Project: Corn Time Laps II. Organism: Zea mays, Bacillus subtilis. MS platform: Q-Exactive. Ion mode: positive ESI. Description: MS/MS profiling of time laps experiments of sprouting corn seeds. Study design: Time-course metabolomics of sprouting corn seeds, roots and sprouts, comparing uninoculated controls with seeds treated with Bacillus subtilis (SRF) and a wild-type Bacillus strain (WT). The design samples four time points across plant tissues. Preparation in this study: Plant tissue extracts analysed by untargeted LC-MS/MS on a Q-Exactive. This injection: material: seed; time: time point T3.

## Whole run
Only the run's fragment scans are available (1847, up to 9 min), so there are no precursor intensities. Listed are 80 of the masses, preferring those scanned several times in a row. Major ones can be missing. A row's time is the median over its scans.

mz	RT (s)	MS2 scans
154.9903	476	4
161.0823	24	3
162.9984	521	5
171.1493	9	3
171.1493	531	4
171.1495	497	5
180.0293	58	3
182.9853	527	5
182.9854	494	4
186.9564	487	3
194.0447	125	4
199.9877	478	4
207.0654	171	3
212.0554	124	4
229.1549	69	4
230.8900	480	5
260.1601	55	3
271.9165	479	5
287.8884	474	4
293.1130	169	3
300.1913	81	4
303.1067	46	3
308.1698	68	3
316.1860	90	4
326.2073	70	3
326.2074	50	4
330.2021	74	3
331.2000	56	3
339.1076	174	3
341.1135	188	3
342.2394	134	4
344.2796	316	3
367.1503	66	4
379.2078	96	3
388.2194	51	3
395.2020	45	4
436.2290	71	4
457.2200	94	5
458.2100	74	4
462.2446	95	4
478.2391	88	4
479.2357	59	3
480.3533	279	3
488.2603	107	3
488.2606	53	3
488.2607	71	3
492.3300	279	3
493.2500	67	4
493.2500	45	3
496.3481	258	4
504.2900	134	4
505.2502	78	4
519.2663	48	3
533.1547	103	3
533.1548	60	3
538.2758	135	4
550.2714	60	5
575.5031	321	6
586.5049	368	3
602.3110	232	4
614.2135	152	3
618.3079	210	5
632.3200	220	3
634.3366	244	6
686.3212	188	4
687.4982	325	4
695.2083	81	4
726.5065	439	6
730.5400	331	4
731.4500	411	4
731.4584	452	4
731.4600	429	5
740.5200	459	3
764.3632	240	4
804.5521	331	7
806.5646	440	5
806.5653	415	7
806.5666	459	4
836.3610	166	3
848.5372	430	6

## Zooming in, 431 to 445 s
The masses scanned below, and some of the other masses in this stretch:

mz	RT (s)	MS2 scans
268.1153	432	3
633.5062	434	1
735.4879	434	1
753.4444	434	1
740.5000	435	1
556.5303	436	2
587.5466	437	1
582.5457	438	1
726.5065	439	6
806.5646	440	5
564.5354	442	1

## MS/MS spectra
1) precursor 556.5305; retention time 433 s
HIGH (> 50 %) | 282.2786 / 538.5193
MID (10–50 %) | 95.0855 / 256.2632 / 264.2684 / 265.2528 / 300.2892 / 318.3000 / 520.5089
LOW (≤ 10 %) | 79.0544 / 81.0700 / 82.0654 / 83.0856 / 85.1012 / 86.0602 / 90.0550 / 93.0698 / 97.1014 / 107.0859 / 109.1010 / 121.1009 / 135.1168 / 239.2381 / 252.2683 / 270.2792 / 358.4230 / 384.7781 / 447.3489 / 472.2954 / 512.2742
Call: Probably Cer 34:0;O3, C34H69NO4, as [M+H]+. Confidence 0.78.
Peak formulas, by exact mass:
- 538.5193 = C34H68NO3+ loss of H2O
- 520.5089 = C34H66NO2+ loss of 2 H2O
- 318.3000 = C18H40NO3+
- 300.2892 = C18H38NO2+
- 282.2786 = C18H36NO+
- 265.2528 = C18H33O+
- 264.2684 = C18H34N+
- 256.2632 = C16H34NO+
- 252.2683 = C17H34N+
- 109.1010 = C8H13+
- 97.1014 = C7H13+
- 95.0855 = C7H11+
- 83.0856 = C6H11+
- 81.0700 = C6H9+

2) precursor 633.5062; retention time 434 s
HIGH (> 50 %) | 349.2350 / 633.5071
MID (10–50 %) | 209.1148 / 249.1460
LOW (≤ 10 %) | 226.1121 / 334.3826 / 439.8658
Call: Ranked ion formulas (unconfirmed): C37H70NaO6+ 0.15. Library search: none.

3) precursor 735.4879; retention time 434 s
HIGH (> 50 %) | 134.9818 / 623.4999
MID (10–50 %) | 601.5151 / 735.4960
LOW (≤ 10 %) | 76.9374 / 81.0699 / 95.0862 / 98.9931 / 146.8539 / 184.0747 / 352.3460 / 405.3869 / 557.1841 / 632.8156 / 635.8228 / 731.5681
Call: By mass alone: 95.0862 C7H11+, 81.0699 C6H9+. No formula scored well. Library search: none.

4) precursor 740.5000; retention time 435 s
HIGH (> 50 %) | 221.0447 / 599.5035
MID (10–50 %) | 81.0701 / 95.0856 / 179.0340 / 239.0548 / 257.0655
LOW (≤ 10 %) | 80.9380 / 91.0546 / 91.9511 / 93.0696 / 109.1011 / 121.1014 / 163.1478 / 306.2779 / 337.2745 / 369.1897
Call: By mass alone: 163.1478 C12H19+, 121.1014 C9H13+, 109.1011 C8H13+, 95.0856 C7H11+, 93.0696 C7H9+, 91.0546 C7H7+, 81.0701 C6H9+. No formula scored well. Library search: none.

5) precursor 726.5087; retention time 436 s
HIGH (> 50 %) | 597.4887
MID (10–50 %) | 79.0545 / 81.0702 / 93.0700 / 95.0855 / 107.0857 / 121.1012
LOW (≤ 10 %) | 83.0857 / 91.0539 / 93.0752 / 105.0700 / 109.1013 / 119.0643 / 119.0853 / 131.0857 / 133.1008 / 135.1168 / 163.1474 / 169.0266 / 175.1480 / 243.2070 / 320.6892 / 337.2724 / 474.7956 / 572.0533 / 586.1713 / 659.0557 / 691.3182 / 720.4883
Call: Tentatively CCC=CCC=CCC=CCCCCCCCC(=O)OC(COC(=O)CCCCCCCC=CCC=CCCCCC)COP(=O)(O)OC or a related isomer (C40H69O8P, [M+NH4]+). Confidence 0.65. Class: Glycerophospholipids.
Peak formulas, by exact mass:
- 337.2724 = C21H37O3+
- 135.1168 = C10H15+
- 121.1012 = C9H13+
- 109.1013 = C8H13+
- 107.0857 = C8H11+
- 105.0700 = C8H9+
- 95.0855 = C7H11+
- 93.0700 = C7H9+
- 91.0539 = C7H7+
- 81.0702 = C6H9+
- 79.0545 = C6H7+

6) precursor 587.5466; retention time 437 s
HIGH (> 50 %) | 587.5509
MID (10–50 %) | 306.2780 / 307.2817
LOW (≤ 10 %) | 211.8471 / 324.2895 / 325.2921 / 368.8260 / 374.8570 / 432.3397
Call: The ion is C36H72N2NaO2+. This ion alone may not settle the call. Confidence 0.92.
Peak formulas, by exact mass:
- 587.5509 = precursor
- 324.2895 = C20H38NO2+

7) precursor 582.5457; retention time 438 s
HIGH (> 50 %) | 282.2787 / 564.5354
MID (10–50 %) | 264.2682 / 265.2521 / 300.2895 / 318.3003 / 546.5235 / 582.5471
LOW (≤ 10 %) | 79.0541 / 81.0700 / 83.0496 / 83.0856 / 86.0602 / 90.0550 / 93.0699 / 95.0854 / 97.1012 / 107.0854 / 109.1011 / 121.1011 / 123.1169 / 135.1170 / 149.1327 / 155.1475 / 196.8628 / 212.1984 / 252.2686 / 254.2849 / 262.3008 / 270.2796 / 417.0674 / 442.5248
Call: A weak lead: Cer 36:1;O3, C36H71NO4, [M+H]+. Confidence 0.55.
Peak formulas, by exact mass:
- 582.5471 = precursor
- 564.5354 = C36H70NO3+ loss of H2O
- 546.5235 = C36H68NO2+ loss of 2 H2O
- 318.3003 = C18H40NO3+
- 300.2895 = C18H38NO2+
- 282.2787 = C18H36NO+
- 265.2521 = C18H33O+
- 264.2682 = C18H34N+
- 135.1170 = C10H15+
- 109.1011 = C8H13+
- 97.1012 = C7H13+
- 95.0854 = C7H11+
- 93.0699 = C7H9+
- 83.0856 = C6H11+
- 81.0700 = C6H9+

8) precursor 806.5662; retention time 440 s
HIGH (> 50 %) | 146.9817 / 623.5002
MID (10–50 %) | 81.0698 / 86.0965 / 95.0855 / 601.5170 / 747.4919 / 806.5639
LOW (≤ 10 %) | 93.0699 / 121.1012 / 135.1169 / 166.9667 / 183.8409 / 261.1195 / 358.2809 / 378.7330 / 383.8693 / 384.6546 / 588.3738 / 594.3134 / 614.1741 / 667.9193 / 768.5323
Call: Best ion formula, uncertain: C44H82NNaO8P+. Confidence 0.63. Class: Glycerophospholipids.
Peak formulas, by exact mass:
- 806.5639 = precursor
- 747.4919 = C41H73NaO8P+ loss of C3H9N
- 146.9817 = C2H5NaO4P+
- 95.0855 = C7H11+
- 93.0699 = C7H9+
- 86.0965 = C5H12N+
- 81.0698 = C6H9+

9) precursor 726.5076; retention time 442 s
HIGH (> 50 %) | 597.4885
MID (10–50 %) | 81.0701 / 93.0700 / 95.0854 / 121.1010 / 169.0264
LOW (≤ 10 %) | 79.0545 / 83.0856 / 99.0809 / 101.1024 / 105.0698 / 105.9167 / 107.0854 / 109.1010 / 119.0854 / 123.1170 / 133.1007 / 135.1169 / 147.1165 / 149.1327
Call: Tentatively CCC=CCC=CCC=CCCCCCCCC(=O)OC(COC(=O)CCCCCCCC=CCC=CCCCCC)COP(=O)(O)OC or a related isomer (C40H69O8P, [M+NH4]+). Confidence 0.65. Class: Glycerophospholipids.
Peak formulas, by exact mass:
- 169.0264 = C4H10O5P+
- 147.1165 = C11H15+
- 135.1169 = C10H15+
- 133.1007 = C10H13+
- 121.1010 = C9H13+
- 109.1010 = C8H13+
- 107.0854 = C8H11+
- 105.0698 = C8H9+
- 95.0854 = C7H11+
- 93.0700 = C7H9+
- 81.0701 = C6H9+
- 79.0545 = C6H7+

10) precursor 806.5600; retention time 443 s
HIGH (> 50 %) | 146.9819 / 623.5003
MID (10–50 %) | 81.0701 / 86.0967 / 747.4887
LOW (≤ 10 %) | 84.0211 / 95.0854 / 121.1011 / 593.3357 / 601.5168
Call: Probably PC 36:4, C44H80NO8P, as [M+Na]+. The selected precursor is its M+2 isotope peak. Confidence 0.71.

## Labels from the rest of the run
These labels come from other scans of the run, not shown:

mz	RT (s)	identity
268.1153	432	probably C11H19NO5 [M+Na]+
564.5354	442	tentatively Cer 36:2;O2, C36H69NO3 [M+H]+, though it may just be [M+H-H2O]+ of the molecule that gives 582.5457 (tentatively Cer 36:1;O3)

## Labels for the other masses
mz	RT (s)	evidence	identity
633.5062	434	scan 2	not assigned
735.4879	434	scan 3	not assigned
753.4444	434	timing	probably [M+2Na-H]+ of the molecule that gives 726.5065 (C40H69O8P)
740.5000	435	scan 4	not assigned
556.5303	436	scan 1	likely Cer 34:0;O3, C34H69NO4 [M+H]+
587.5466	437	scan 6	probably C36H72N2NaO2+
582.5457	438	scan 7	tentatively Cer 36:1;O3, C36H71NO4 [M+H]+
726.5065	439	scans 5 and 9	tentatively CCC=CCC=CCC=CCCCCCCCC(=O)OC(COC(=O)CCCCCCCC=CCC=CCCCCC)COP(=O)(O)OC or an isomer, C40H69O8P [M+NH4]+
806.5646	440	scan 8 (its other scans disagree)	tentatively C44H82NNaO8P+

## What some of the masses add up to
- At 439 s, 2 masses probably come from one molecule, tentatively CCC=CCC=CCC=CCCCCCCCC(=O)OC(COC(=O)CCCCCCCC=CCC=CCCCCC)COP(=O)(O)OC or an isomer (C40H69O8P): 726.5065 [M+NH4]+ and 753.4444 [M+2Na-H]+.